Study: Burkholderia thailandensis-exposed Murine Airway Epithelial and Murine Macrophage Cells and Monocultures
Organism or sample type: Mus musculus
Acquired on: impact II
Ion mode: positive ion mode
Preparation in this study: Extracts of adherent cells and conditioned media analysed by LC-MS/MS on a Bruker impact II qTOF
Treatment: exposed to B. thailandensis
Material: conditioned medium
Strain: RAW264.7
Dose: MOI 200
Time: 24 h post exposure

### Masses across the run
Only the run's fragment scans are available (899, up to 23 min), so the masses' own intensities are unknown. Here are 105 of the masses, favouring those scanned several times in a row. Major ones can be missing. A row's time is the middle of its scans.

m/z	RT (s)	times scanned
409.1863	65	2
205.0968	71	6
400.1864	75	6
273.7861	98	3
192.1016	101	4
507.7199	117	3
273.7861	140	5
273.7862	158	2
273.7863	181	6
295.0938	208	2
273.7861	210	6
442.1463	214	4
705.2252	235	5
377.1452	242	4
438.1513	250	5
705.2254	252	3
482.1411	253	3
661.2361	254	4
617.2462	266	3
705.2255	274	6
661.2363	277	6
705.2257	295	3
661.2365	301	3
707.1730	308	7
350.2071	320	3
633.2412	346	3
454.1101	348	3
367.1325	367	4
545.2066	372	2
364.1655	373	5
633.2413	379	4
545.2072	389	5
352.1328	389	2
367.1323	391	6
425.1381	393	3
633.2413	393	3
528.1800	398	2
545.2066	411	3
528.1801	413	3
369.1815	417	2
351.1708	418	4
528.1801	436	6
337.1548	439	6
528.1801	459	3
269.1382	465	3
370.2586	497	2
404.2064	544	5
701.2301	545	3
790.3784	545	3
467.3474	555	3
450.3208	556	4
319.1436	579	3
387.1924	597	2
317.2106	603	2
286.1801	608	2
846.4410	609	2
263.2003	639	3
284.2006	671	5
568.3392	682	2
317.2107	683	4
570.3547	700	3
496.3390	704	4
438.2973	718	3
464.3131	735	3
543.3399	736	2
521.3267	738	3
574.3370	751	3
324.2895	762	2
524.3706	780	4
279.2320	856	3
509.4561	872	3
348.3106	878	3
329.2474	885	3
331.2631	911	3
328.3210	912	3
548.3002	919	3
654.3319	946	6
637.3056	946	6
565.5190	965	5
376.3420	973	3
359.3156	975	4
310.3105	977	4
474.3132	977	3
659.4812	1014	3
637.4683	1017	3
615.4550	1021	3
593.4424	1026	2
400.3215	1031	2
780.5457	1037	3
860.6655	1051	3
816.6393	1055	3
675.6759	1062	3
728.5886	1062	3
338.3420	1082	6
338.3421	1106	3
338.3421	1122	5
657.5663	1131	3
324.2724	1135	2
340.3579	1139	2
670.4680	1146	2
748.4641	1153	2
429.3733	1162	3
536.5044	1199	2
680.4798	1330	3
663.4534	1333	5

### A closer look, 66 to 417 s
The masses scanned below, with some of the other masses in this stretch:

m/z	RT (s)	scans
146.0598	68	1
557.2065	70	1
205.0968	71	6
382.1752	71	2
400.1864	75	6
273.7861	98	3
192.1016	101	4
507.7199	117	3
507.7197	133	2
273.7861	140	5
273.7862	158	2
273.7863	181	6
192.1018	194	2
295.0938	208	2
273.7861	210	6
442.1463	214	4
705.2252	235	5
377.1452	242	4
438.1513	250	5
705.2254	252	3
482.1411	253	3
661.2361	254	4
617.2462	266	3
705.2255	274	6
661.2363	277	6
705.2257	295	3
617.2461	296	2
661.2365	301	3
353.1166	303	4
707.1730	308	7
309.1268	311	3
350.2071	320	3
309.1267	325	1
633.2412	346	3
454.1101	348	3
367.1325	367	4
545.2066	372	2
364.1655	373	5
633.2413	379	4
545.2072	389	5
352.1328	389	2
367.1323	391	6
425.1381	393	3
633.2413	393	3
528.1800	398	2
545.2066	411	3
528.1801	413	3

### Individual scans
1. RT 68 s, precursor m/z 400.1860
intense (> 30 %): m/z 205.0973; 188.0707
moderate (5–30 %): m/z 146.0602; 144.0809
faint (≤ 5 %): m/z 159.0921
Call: Ion C21H26N3O5+; neutral C21H25N3O5, RDBE 11; structure open.
Peak assignments: 144.0809: C10H10N+ | 146.0602: C9H8NO+ | 159.0921: C10H11N2+ | 188.0707: C11H10NO2+ | 205.0973: C11H13N2O2+

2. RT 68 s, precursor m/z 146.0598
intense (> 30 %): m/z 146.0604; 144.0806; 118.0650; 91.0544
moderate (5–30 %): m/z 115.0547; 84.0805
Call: The ion is C9H8NO+. Possibly formed in the source.
Peak assignments: 91.0544: C7H7+ (C2HNO lost) | 118.0650: C8H8N+ (CO lost) | 146.0604: C9H8NO+ precursor

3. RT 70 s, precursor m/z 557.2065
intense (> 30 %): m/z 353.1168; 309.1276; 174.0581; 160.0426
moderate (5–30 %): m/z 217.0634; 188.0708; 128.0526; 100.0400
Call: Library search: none. Candidate ion formulas, none certain: C27H33N4O7S+ 0.13. Fragments with one fitting formula: 100.0400 C4H6NO2+.

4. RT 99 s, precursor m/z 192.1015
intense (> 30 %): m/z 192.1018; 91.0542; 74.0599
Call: The ion is C11H14NO2+.
Peak assignments: 74.0599: C3H8NO+ | 91.0542: C7H7+ | 192.1018: C11H14NO2+ precursor

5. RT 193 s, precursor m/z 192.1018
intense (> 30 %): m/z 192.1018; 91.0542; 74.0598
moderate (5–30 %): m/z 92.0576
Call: The ion is C11H14NO2+.
Peak assignments: 74.0598: C3H8NO+ | 91.0542: C7H7+ | 192.1018: C11H14NO2+ precursor

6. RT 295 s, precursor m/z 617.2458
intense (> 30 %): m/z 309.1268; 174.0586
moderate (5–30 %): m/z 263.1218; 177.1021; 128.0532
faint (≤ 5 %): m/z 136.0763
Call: The ion is C30H41N4O6S2+. Likely class: Carboxylic acids and derivatives.
Peak assignments: 128.0532: C6H10NS+ | 174.0586: C7H12NO2S+ | 177.1021: C10H13N2O+ | 263.1218: C14H19N2OS+

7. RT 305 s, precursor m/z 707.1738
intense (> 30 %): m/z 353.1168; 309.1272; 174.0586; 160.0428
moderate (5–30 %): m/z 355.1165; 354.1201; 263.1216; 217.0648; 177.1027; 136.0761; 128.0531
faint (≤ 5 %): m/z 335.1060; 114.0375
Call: Level 4: C23H38N4O17S2 | [M+H]+.
Peak assignments: 128.0531: C6H10NS+ | 136.0761: C8H10NO+ | 160.0428: C6H10NO2S+ | 174.0586: C7H12NO2S+ | 177.1027: C10H13N2O+ | 263.1216: C14H19N2OS+

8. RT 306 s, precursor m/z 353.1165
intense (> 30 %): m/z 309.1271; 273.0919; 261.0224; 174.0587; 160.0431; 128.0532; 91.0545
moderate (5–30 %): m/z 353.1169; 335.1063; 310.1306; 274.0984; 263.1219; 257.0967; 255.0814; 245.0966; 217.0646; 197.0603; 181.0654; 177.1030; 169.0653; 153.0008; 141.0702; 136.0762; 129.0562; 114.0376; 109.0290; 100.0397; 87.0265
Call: Likely formula C16H20N2O5S ([M+H]+, ion C16H21N2O5S+).
Peak assignments: 87.0265: C4H7S+ | 91.0545: C7H7+ | 100.0397: C4H6NO2+ | 109.0290: C6H5O2+ | 114.0376: C5H8NS+ | 128.0532: C6H10NS+ | 136.0762: C8H10NO+ | 141.0702: C11H9+ | 153.0008: C7H5O2S+ | 160.0431: C6H10NO2S+ | 169.0653: C12H9O+ | 174.0587: C7H12NO2S+ | 177.1030: C10H13N2O+ | 181.0654: C13H9O+ | 197.0603: C13H9O2+ | 217.0646: C8H13N2O3S+ | 245.0966: C10H17N2O3S+ | 257.0967: C11H17N2O3S+ (C5H4O2 lost) | 261.0224: C13H9O4S+ | 263.1219: C14H19N2OS+ (C2H2O4 lost) | 274.0984: C11H18N2O4S+• | 309.1271: C15H21N2O3S+ (CO2 lost) | 335.1063: C16H19N2O4S+ (H2O lost) | 353.1169: C16H21N2O5S+ precursor
Chance of each structure for C16H20N2O5S [M+H]+: Benzylpenicilloic acid, CC1(C)SC(C(NC(=O)Cc2ccccc2)C(=O)O)NC1C(=O)O, p=0.47 | CC1(C)C(C(=O)O)N2C(=O)C(NC(=O)Cc3ccccc3)C2[SH]1O, p=0.13 | CC1(C)SCC(NC(=O)OCc2ccccc2)C(=O)NC1C(=O)O, p=0.04 | something else, p=0.36

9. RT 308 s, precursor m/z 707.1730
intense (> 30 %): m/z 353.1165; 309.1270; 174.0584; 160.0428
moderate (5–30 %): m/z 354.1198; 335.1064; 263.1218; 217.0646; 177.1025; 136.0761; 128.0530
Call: Formula only (level 4): ion C24H40N2O18PS+; adduct uncertain.
Peak assignments: 128.0530: C6H10NS+ | 136.0761: C8H10NO+ | 160.0428: C6H10NO2S+ | 174.0584: C7H12NO2S+ | 177.1025: C10H13N2O+ | 263.1218: C14H19N2OS+

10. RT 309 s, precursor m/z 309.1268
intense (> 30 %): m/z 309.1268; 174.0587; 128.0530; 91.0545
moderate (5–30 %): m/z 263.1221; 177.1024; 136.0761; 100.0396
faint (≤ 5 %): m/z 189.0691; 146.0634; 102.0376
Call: The ion is C15H21N2O3S+. Likely class: Carboxylic acids and derivatives.
Peak assignments: 91.0545: C7H7+ | 100.0396: C4H6NO2+ | 128.0530: C6H10NS+ | 136.0761: C8H10NO+ | 146.0634: C6H12NOS+ | 174.0587: C7H12NO2S+ | 177.1024: C10H13N2O+ | 263.1221: C14H19N2OS+ (CH2O2 lost) | 309.1268: C15H21N2O3S+ precursor

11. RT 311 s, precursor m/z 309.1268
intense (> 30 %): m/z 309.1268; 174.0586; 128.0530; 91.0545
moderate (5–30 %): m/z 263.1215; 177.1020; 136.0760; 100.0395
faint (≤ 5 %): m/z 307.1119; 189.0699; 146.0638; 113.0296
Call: The ion is C15H21N2O3S+. Likely class: Carboxylic acids and derivatives.
Peak assignments: 91.0545: C7H7+ | 100.0395: C4H6NO2+ | 128.0530: C6H10NS+ | 136.0760: C8H10NO+ | 146.0638: C6H12NOS+ | 174.0586: C7H12NO2S+ | 177.1020: C10H13N2O+ | 189.0699: C7H13N2O2S+ | 263.1215: C14H19N2OS+ (CH2O2 lost) | 309.1268: C15H21N2O3S+ precursor

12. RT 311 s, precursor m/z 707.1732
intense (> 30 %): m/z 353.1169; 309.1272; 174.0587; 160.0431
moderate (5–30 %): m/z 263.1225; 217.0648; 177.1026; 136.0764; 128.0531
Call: Precursor ion composition C24H40N2O18PS+; no structure assigned.
Peak assignments: 128.0531: C6H10NS+ | 136.0764: C8H10NO+ | 160.0431: C6H10NO2S+ | 174.0587: C7H12NO2S+ | 177.1026: C10H13N2O+

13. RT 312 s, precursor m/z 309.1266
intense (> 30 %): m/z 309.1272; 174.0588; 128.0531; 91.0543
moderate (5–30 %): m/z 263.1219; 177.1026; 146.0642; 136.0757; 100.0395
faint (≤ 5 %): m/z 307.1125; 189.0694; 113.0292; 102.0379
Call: The ion is C15H21N2O3S+.
Peak assignments: 91.0543: C7H7+ | 100.0395: C4H6NO2+ | 102.0379: C4H8NS+ | 128.0531: C6H10NS+ | 136.0757: C8H10NO+ | 146.0642: C6H12NOS+ | 174.0588: C7H12NO2S+ | 177.1026: C10H13N2O+ | 263.1219: C14H19N2OS+ (CH2O2 lost) | 309.1272: C15H21N2O3S+ precursor

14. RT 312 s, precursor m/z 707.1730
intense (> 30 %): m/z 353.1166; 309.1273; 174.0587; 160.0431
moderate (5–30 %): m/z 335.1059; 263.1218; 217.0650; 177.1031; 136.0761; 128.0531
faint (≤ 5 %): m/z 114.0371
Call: The ion is best explained as C24H40N2O18PS+.
Peak assignments: 128.0531: C6H10NS+ | 136.0761: C8H10NO+ | 160.0431: C6H10NO2S+ | 174.0587: C7H12NO2S+ | 263.1218: C14H19N2OS+

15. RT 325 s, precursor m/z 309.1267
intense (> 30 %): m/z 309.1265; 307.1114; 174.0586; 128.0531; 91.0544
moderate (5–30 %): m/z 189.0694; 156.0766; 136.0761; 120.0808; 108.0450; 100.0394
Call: The ion is C15H21N2O3S+.
Peak assignments: 91.0544: C7H7+ | 100.0394: C4H6NO2+ | 108.0450: C6H6NO+ | 120.0808: C8H10N+ | 128.0531: C6H10NS+ | 136.0761: C8H10NO+ | 174.0586: C7H12NO2S+ | 189.0694: C7H13N2O2S+ | 309.1265: C15H21N2O3S+ precursor

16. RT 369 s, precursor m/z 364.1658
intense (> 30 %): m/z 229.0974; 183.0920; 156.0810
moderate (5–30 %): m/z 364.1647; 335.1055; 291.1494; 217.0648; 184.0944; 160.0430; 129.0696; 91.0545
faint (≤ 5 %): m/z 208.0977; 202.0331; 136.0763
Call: Likely formula C21H21N3O3 ([M+H]+, ion C21H22N3O3+).
Peak assignments: 91.0545: C7H7+ | 129.0696: C10H9+ | 136.0763: C8H10NO+ | 156.0810: C11H10N+ | 183.0920: C12H11N2+ | 208.0977: C11H14NO3+ | 217.0648: C16H9O+ | 229.0974: C13H13N2O2+ | 291.1494: C19H19N2O+ (C2H3NO2 lost) | 364.1647: C21H22N3O3+ precursor
Chance of each structure for C21H21N3O3 [M+H]+: O=C(Cc1ccccc1)NCC1NC(C(=O)O)Cc2c1[nH]c1ccccc21 (in silico), p=0.22 | something else, p=0.78

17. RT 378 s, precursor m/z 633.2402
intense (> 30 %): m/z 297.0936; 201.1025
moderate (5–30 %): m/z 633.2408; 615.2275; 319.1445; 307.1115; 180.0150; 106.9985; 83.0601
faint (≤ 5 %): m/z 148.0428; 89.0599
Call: Best formula C28H31F3N8O6 as [M+H]+; not identified further.
Peak assignments: 83.0601: C4H7N2+ | 106.9985: C2H3O5+ | 615.2275: C28H30F3N8O5+ (H2O lost) | 633.2408: C28H32F3N8O6+ precursor

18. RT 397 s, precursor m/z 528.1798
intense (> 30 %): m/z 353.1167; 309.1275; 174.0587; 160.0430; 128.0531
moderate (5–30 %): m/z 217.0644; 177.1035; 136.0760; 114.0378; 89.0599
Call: Likely formula C26H29N3O7S ([M+H]+, ion C26H30N3O7S+).
Peak assignments: 114.0378: C5H8NS+ | 128.0531: C6H10NS+ | 136.0760: C8H10NO+ | 160.0430: C6H10NO2S+ | 174.0587: C7H12NO2S+
Chance of each structure for C26H29N3O7S [M+H]+: CC1(C)SC(C(NC(=O)Cc2ccccc2)C(=O)O)N(C(=O)CNC(=O)Cc2ccccc2)C1C(=O)O, p=0.19 | something else, p=0.81

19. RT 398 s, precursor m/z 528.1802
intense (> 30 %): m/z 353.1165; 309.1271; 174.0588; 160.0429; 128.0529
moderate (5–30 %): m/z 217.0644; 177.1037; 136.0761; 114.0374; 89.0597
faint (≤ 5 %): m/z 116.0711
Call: Likely formula C26H29N3O7S ([M+H]+, ion C26H30N3O7S+).
Peak assignments: 114.0374: C5H8NS+ | 116.0711: C5H10NO2+ | 128.0529: C6H10NS+ | 136.0761: C8H10NO+ | 160.0429: C6H10NO2S+ | 174.0588: C7H12NO2S+
Chance of each structure for C26H29N3O7S [M+H]+: CC1(C)SC(C(NC(=O)Cc2ccccc2)C(=O)O)N(C(=O)CNC(=O)Cc2ccccc2)C1C(=O)O, p=0.19 | something else, p=0.81

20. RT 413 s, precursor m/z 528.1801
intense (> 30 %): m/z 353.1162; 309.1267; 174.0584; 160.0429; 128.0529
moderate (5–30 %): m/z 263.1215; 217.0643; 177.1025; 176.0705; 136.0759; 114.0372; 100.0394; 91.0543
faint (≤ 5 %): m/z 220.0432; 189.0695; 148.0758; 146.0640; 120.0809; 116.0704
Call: Likely formula C26H29N3O7S ([M+H]+, ion C26H30N3O7S+).
Peak assignments: 91.0543: C7H7+ | 100.0394: C4H6NO2+ | 114.0372: C5H8NS+ | 120.0809: C8H10N+ | 128.0529: C6H10NS+ | 136.0759: C8H10NO+ | 146.0640: C6H12NOS+ | 148.0758: C9H10NO+ | 160.0429: C6H10NO2S+ | 174.0584: C7H12NO2S+ | 176.0705: C10H10NO2+ | 177.1025: C10H13N2O+ | 263.1215: C14H19N2OS+
Chance of each structure for C26H29N3O7S [M+H]+: CC1(C)SC(C(NC(=O)Cc2ccccc2)C(=O)O)N(C(=O)CNC(=O)Cc2ccccc2)C1C(=O)O, p=0.19 | something else, p=0.81

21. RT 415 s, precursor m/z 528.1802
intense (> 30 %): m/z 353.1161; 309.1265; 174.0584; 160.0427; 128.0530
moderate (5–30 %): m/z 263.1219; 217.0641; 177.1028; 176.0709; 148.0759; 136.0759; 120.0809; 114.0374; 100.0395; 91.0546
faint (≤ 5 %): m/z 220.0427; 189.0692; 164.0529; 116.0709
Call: Likely formula C26H29N3O7S ([M+H]+, ion C26H30N3O7S+).
Peak assignments: 91.0546: C7H7+ | 100.0395: C4H6NO2+ | 114.0374: C5H8NS+ | 120.0809: C8H10N+ | 128.0530: C6H10NS+ | 136.0759: C8H10NO+ | 148.0759: C9H10NO+ | 160.0427: C6H10NO2S+ | 174.0584: C7H12NO2S+ | 176.0709: C10H10NO2+ | 177.1028: C10H13N2O+ | 220.0427: C11H10NO2S+ | 263.1219: C14H19N2OS+
Chance of each structure for C26H29N3O7S [M+H]+: CC1(C)SC(C(NC(=O)Cc2ccccc2)C(=O)O)N(C(=O)CNC(=O)Cc2ccccc2)C1C(=O)O, p=0.19 | something else, p=0.81

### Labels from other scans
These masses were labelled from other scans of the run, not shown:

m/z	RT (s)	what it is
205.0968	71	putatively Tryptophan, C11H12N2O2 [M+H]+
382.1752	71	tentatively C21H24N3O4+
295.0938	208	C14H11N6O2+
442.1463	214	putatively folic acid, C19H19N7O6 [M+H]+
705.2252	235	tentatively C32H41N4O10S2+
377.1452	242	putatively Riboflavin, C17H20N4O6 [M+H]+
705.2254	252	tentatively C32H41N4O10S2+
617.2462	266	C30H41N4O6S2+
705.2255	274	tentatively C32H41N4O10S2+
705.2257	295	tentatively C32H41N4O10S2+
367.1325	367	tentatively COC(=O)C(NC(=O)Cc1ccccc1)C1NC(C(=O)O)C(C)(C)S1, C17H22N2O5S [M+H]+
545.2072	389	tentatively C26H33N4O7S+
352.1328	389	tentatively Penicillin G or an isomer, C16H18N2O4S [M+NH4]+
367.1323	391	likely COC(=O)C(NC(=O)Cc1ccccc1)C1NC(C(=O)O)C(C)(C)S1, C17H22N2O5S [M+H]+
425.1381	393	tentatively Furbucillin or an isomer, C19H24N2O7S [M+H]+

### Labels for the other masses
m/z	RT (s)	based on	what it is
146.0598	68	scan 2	C9H8NO+
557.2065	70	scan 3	unknown
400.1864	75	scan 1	C21H26N3O5+
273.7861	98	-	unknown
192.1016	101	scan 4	C11H14NO2+
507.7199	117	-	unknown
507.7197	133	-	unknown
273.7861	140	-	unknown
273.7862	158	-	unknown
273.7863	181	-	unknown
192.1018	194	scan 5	C11H14NO2+
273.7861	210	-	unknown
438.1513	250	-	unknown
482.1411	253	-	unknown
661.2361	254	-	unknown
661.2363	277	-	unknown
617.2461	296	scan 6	C30H41N4O6S2+
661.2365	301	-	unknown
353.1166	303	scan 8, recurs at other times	probably C16H20N2O5S [M+H]+ (perhaps background, or a peak's tail)
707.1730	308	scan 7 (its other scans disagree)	probably C23H38N4O17S2 [M+H]+
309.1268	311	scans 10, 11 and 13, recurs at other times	C15H21N2O3S+ (perhaps background, or a peak's tail)
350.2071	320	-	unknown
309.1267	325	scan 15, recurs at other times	C15H21N2O3S+ (perhaps background, or a peak's tail)
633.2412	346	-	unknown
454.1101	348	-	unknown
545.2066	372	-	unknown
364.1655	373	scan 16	probably C21H21N3O3 [M+H]+
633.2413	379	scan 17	probably C28H31F3N8O6 [M+H]+
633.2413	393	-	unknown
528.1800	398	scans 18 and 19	probably C26H29N3O7S [M+H]+
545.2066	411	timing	probably [M+NH4]+ of the molecule that gives 528.1801 (C26H29N3O7S)
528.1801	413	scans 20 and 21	probably C26H29N3O7S [M+H]+

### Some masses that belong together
- At 413 s, 2 masses probably come from one molecule, C26H29N3O7S: 528.1801 [M+H]+ and 545.2066 [M+NH4]+.